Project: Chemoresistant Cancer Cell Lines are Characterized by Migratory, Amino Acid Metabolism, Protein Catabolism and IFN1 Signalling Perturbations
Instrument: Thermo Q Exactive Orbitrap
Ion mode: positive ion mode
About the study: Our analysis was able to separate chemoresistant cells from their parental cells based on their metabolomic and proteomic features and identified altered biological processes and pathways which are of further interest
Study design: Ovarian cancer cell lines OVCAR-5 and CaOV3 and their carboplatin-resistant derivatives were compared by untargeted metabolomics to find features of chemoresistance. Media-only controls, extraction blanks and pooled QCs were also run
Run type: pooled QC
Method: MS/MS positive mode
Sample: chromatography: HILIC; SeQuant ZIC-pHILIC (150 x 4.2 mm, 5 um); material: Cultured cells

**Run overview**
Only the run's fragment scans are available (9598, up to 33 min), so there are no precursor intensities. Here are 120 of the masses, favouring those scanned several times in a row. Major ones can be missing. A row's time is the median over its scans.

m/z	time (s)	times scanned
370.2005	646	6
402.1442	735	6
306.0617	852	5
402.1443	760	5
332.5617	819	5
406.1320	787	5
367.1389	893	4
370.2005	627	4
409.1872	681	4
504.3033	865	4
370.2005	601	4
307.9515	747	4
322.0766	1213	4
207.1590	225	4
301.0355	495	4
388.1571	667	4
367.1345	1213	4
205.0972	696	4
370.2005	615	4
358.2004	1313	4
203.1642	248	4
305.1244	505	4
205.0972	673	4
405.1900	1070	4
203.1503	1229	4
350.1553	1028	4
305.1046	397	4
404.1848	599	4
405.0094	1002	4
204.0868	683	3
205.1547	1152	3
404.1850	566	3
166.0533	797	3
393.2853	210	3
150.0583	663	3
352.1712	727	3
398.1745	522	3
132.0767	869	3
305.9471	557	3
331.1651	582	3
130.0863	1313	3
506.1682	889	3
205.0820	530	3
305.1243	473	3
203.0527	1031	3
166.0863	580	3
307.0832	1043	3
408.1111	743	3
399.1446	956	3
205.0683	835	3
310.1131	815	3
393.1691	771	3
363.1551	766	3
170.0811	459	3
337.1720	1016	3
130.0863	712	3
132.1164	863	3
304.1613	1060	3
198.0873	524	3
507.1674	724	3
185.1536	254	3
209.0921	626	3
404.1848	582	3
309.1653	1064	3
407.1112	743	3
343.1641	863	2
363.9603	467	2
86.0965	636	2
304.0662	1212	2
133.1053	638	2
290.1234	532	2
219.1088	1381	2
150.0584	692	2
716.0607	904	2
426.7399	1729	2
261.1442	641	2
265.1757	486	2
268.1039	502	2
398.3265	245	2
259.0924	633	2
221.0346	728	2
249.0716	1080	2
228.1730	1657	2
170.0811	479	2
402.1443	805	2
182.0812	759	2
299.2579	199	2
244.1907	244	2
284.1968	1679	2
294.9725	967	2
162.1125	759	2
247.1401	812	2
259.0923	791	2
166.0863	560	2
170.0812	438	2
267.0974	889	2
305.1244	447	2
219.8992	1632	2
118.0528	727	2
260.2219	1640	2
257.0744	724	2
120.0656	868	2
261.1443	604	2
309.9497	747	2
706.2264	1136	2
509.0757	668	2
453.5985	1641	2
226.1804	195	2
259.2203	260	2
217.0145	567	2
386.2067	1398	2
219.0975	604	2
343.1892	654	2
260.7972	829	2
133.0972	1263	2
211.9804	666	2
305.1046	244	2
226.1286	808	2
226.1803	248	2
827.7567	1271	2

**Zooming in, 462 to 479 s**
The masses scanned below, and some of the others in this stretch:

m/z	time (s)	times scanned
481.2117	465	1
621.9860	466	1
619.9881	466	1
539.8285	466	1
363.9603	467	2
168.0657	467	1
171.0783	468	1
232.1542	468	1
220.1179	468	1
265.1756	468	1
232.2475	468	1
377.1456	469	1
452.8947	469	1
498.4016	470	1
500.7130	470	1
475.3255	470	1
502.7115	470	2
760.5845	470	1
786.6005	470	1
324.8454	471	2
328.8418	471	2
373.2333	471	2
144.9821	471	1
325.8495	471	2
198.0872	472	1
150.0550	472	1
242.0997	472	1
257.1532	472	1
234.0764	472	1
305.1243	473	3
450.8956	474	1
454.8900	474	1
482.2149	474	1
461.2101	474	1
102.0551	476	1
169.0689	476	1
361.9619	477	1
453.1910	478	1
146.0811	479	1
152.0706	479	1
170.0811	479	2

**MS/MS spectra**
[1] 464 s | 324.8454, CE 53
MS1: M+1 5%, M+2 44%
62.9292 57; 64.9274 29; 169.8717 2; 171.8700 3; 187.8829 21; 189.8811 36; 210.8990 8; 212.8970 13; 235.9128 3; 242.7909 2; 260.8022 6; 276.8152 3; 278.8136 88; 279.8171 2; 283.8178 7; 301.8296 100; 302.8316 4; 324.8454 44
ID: Reads as inorganic or metal-containing ion.

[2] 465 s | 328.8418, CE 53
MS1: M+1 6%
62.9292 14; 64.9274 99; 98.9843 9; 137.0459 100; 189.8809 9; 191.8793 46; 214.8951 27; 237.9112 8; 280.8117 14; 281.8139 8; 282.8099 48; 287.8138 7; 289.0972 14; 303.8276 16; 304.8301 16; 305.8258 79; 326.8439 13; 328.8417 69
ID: Reads as inorganic or metal-containing ion.

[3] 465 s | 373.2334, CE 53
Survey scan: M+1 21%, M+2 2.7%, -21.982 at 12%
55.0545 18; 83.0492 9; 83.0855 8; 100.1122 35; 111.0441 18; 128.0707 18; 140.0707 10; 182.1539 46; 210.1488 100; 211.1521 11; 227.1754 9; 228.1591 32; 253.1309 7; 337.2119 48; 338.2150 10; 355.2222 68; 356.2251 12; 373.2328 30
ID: The ion is C18H33N2O6+.
Annotated peaks: 55.0545: C4H7+ | 83.0492: C5H7O+ | 83.0855: C6H11+ | 100.1122: C6H14N+ | 111.0441: C6H7O2+ | 128.0707: C6H10NO2+ | 140.0707: C7H10NO2+ | 182.1539: C11H20NO+ loss of C7H13NO5 | 210.1488: C12H20NO2+ loss of C6H13NO4 | 227.1754: C12H23N2O2+ loss of C6H10O4 | 228.1591: C12H22NO3+ loss of C6H11NO3 | 337.2119: C18H29N2O4+ loss of 2 H2O | 355.2222: C18H31N2O5+ loss of H2O | 373.2328: precursor

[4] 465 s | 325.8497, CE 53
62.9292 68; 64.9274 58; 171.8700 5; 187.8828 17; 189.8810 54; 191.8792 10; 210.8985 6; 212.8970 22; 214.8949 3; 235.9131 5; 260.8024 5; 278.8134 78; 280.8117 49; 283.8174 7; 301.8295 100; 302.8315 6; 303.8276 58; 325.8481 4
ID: Reads as inorganic or metal-containing ion.

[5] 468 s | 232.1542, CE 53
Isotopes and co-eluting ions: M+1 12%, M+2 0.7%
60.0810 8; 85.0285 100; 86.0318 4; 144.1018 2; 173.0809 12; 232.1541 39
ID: C11H21NO4, seen as [M+H]+: CAR 4:0. Branching and the place of the chain on the backbone are not determined.
Annotated peaks: 60.0810: C3H10N+ loss of C8H12O4 | 85.0285: C4H5O2+ loss of C7H17NO2 | 144.1018: C7H14NO2+ loss of C4H8O2 | 173.0809: C8H13O4+ loss of C3H9N | 232.1541: precursor

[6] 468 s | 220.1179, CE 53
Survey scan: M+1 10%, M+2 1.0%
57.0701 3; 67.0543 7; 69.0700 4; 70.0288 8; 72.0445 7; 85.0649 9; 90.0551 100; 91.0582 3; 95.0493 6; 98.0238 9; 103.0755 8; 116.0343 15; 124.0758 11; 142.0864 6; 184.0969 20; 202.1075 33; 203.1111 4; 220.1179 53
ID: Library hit: pantothenic acid; C9H17NO5; [M+H]+; CC(C)(CO)C(O)C(=O)NCCC(=O)O.
Annotated peaks: 57.0701: C4H9+ loss of C5H9NO5 | 67.0543: C5H7+ loss of C4H11NO5 | 69.0700: C5H9+ loss of C4H9NO5 | 70.0288: C3H4NO+ loss of C6H14O4 | 72.0445: C3H6NO+ loss of C6H12O4 | 85.0649: C5H9O+ loss of C4H9NO4 | 90.0551: C3H8NO2+ loss of C6H10O3 | 95.0493: C6H7O+ | 98.0238: C4H4NO2+ | 103.0755: C5H11O2+ loss of C4H7NO3 | 116.0343: C4H6NO3+ loss of C5H12O2 | 124.0758: C7H10NO+ | 142.0864: C7H12NO2+ loss of C2H6O3 | 184.0969: C9H14NO3+ loss of 2 H2O | 202.1075: C9H16NO4+ loss of H2O | 220.1179: precursor

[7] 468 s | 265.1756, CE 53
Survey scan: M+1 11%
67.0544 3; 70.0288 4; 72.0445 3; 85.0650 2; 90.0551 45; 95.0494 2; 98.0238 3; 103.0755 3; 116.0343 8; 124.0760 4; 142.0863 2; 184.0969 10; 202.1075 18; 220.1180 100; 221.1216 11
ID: The ion is C11H25N2O5+.
Annotated peaks: 90.0551: C3H8NO2+ loss of C8H17NO3 | 116.0343: C4H6NO3+ | 184.0969: C9H14NO3+ | 202.1075: C9H16NO4+ | 220.1180: C9H18NO5+ loss of C2H7N

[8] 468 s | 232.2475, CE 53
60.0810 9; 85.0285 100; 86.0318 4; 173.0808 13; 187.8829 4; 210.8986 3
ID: No confident formula. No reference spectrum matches. The spectrum may be mixed.

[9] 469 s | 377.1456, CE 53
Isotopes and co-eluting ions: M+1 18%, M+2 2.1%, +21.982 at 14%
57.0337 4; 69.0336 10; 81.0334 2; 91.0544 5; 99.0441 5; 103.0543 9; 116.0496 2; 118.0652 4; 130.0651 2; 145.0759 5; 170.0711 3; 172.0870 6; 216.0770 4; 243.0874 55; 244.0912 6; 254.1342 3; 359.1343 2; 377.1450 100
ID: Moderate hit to Riboflavin, Cc1cc2nc3c(=O)[nH]c(=O)nc-3n(CC(O)C(O)C(O)CO)c2cc1C; C17H20N4O6 as [M+H]+. The formula is firmer than the structure.
Annotated peaks: 57.0337: C3H5O+ | 69.0336: C4H5O+ | 81.0334: C5H5O+ | 91.0544: C7H7+ | 99.0441: C5H7O2+ | 103.0543: C8H7+ | 116.0496: C8H6N+ | 118.0652: C8H8N+ | 130.0651: C9H8N+ | 145.0759: C9H9N2+ | 170.0711: C10H8N3+ | 172.0870: C10H10N3+ | 216.0770: C11H10N3O2+ loss of C6H11NO4 | 359.1343: C17H19N4O5+ loss of H2O | 377.1450: precursor

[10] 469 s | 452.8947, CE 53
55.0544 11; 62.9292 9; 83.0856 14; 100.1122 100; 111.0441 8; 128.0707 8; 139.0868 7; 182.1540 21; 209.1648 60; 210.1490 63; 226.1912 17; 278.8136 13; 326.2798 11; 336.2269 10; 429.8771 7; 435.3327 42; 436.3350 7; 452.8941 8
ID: By mass alone: 139.0868 C7H11N2O+, 128.0707 C6H10NO2+, 111.0441 C6H7O2+, 100.1122 C6H14N+, 83.0856 C6H11+, 55.0544 C4H7+. No confident formula. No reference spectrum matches. The spectrum may be mixed.

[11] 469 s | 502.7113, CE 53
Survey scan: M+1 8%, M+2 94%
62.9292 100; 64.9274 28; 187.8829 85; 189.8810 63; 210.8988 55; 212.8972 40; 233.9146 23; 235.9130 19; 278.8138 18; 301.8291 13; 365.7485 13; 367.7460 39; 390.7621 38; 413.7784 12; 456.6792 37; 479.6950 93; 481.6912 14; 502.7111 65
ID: Reads as inorganic or metal-containing ion.

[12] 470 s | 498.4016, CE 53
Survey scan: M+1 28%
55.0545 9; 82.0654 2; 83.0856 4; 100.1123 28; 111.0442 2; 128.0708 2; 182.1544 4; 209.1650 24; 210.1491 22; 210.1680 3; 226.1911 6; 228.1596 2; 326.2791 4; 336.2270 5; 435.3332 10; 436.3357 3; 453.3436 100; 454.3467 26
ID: Precursor loses C2H7N to 453.3436. By mass alone: 100.1123 C6H14N+, 55.0545 C4H7+. No confident formula. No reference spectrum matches.

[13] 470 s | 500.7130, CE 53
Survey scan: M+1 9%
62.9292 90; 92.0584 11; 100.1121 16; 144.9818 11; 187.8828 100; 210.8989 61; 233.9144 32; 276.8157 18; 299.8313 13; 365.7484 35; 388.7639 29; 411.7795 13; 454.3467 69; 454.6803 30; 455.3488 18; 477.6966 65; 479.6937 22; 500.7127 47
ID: Reads as inorganic or metal-containing ion.

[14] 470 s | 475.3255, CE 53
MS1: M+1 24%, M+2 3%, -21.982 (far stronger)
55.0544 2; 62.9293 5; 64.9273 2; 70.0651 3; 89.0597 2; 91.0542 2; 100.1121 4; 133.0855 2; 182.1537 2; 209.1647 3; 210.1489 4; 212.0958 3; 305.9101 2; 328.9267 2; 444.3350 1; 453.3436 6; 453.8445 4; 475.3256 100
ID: By mass alone: 133.0855 C6H13O3+, 100.1121 C6H14N+, 91.0542 C7H7+, 89.0597 C4H9O2+, 70.0651 C4H8N+, 55.0544 C4H7+. Commonly read as 133.0855 (polyethylene glycol unit), 91.0542 (benzyl or tropylium), 89.0597 (polyethylene glycol unit), though other structures fit. No confident formula. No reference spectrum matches.

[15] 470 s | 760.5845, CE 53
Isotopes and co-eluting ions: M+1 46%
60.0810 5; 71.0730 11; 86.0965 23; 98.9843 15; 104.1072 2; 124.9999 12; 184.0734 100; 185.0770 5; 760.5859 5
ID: Lipid: PC 34:1 (C42H82NO8P, [M+H]+).
Annotated peaks: 60.0810: C3H10N+ | 86.0965: C5H12N+ | 98.9843: H4O4P+ | 124.9999: C2H6O4P+ | 184.0734: C5H15NO4P+ | 760.5859: precursor

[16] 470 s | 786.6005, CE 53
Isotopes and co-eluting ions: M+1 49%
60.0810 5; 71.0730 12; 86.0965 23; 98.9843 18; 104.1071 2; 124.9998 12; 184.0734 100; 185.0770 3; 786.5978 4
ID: [M+H]+ of PC 36:2, C44H84NO8P (rule-based lipid annotation).
Annotated peaks: 60.0810: C3H10N+ | 86.0965: C5H12N+ | 98.9843: H4O4P+ | 124.9998: C2H6O4P+ | 184.0734: C5H15NO4P+ | 786.5978: precursor

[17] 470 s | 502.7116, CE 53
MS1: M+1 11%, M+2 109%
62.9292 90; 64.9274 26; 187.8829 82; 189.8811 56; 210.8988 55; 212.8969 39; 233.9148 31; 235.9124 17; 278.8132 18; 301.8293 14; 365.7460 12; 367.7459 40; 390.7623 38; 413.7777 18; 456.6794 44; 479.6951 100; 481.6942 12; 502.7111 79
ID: Reads as inorganic or metal-containing ion.

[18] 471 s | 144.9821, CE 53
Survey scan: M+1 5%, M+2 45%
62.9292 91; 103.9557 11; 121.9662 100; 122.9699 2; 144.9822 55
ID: Reads as inorganic or metal-containing ion.

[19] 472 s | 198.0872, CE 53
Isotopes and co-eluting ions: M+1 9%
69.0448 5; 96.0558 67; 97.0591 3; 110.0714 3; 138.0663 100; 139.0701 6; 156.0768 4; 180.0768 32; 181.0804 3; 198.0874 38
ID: C8H12N3O3+; most likely C8H11N3O3 as [M+H]+. No structure assigned.
Chance of each structure for C8H11N3O3 [M+H]+: 3-(2-acetamido-1H-imidazol-5-yl)propanoic acid, CC(=O)Nc1ncc(CCC(=O)O)[nH]1, p=0.19 | CC(=O)Nc1nc[nH]c1CCC(=O)O (in silico), p=0.03 | other, p=0.78
Annotated peaks: 69.0448: C3H5N2+ loss of C5H7NO3 | 96.0558: C4H6N3+ loss of C4H6O3 | 138.0663: C6H8N3O+ loss of C2H4O2 | 156.0768: C6H10N3O2+ loss of C2H2O | 180.0768: C8H10N3O2+ loss of H2O | 198.0874: precursor

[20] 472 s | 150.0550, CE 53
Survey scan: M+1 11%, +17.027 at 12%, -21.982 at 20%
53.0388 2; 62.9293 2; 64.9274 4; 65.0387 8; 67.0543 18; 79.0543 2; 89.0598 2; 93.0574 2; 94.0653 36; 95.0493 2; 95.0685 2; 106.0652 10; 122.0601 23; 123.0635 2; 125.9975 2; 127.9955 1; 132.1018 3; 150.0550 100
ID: The ion is C8H8NO2+. Class: Pyridines and derivatives.
Annotated peaks: 53.0388: C4H5+ loss of C4H3NO2 | 65.0387: C5H5+ loss of C3H3NO2 | 67.0543: C5H7+ loss of C3HNO2 | 79.0543: C6H7+ loss of C2HNO2 | 94.0653: C6H8N+ loss of C2O2 | 95.0493: C6H7O+ loss of C2HNO | 106.0652: C7H8N+ loss of CO2 | 122.0601: C7H8NO+ loss of CO | 150.0550: precursor

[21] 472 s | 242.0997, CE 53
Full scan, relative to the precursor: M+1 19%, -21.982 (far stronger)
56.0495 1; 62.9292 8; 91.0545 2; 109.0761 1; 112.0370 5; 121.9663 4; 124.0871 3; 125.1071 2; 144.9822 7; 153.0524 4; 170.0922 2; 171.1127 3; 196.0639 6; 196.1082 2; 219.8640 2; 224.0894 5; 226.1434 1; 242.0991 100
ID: The ion is C9H17NNaO5+. Another ion of the same compound would help confirm this.

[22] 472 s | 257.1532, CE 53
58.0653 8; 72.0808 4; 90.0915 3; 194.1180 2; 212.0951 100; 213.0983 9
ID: Precursor loses C2H7N to 212.0951. By mass alone: 58.0653 C3H8N+. No confident formula. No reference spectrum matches.

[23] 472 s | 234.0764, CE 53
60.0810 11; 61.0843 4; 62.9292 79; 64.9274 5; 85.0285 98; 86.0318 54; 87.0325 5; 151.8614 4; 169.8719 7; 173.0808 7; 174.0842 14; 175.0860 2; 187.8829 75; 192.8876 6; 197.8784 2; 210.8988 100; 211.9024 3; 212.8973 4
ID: By mass alone: 85.0285 C4H5O2+. Commonly read as 85.0285 (the acylcarnitine marker), though other structures fit. No confident formula. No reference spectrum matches. The spectrum may be mixed.

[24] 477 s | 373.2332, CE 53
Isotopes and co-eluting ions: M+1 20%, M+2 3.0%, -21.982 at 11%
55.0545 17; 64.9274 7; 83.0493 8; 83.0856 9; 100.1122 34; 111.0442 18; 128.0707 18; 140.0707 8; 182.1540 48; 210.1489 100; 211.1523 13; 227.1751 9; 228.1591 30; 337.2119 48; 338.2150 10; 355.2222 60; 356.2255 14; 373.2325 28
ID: The ion is C18H33N2O6+.
Annotated peaks: 55.0545: C4H7+ | 83.0493: C5H7O+ | 83.0856: C6H11+ | 100.1122: C6H14N+ | 111.0442: C6H7O2+ | 128.0707: C6H10NO2+ | 140.0707: C7H10NO2+ | 182.1540: C11H20NO+ loss of C7H13NO5 | 210.1489: C12H20NO2+ loss of C6H13NO4 | 227.1751: C12H23N2O2+ loss of C6H10O4 | 228.1591: C12H22NO3+ loss of C6H11NO3 | 337.2119: C18H29N2O4+ loss of 2 H2O | 355.2222: C18H31N2O5+ loss of H2O | 373.2325: precursor

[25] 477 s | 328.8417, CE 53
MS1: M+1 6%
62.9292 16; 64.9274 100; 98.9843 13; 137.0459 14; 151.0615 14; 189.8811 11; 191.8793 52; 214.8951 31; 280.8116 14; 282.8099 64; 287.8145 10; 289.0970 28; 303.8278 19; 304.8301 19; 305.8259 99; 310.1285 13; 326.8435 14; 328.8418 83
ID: Reads as inorganic or metal-containing ion.

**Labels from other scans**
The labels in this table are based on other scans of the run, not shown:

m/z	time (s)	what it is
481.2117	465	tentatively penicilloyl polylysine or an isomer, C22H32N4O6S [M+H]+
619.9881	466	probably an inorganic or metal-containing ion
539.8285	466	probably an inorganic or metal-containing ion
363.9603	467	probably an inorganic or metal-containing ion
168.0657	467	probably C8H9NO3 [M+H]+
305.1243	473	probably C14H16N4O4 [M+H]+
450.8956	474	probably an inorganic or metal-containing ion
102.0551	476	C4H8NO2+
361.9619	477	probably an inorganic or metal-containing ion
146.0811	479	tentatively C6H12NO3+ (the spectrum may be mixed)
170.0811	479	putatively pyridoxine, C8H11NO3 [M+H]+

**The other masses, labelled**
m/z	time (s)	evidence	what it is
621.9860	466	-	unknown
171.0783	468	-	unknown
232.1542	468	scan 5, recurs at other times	putatively CAR 4:0, C11H21NO4 [M+H]+ (perhaps background, or a peak's tail)
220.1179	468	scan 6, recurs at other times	putatively pantothenic acid, C9H17NO5 [M+H]+ (perhaps background, or a peak's tail)
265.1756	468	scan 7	C11H25N2O5+
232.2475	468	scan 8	unknown
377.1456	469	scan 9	tentatively Riboflavin or an isomer, C17H20N4O6 [M+H]+
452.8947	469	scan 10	unknown
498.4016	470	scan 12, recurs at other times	unknown (perhaps background, or a peak's tail)
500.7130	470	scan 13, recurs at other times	probably an inorganic or metal-containing ion (perhaps background, or a peak's tail)
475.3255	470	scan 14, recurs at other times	unknown (perhaps background, or a peak's tail)
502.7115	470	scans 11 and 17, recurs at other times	probably an inorganic or metal-containing ion (perhaps background, or a peak's tail)
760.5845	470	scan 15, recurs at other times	PC 34:1, C42H82NO8P [M+H]+ (perhaps background, or a peak's tail)
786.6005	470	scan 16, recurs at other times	PC 36:2, C44H84NO8P [M+H]+ (perhaps background, or a peak's tail)
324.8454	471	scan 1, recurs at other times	probably an inorganic or metal-containing ion (perhaps background, or a peak's tail)
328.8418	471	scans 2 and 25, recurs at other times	probably an inorganic or metal-containing ion (perhaps background, or a peak's tail)
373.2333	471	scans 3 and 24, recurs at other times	C18H33N2O6+ (perhaps background, or a peak's tail)
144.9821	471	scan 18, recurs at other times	probably an inorganic or metal-containing ion (perhaps background, or a peak's tail)
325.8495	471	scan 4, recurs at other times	probably an inorganic or metal-containing ion (perhaps background, or a peak's tail)
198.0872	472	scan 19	probably C8H11N3O3 [M+H]+
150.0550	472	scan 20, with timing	probably [M+H-H2O]+ of the molecule that gives 168.0657 (C8H9NO3)
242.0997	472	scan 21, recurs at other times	probably C9H17NNaO5+ (perhaps background, or a peak's tail)
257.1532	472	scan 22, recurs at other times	unknown (perhaps background, or a peak's tail)
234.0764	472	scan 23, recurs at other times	unknown (perhaps background, or a peak's tail)
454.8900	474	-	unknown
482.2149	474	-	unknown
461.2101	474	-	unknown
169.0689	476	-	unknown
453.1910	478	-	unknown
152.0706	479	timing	probably [M+H-H2O]+ of the molecule that gives 170.0811 (putatively pyridoxine)

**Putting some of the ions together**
- At 467 s, 2 masses probably come from one molecule, C8H9NO3: 168.0657 [M+H]+ and 150.0550 [M+H-H2O]+.
- At 479 s, 2 masses probably come from one molecule, putatively pyridoxine (C8H11NO3): 170.0811 [M+H]+ and 152.0706 [M+H-H2O]+.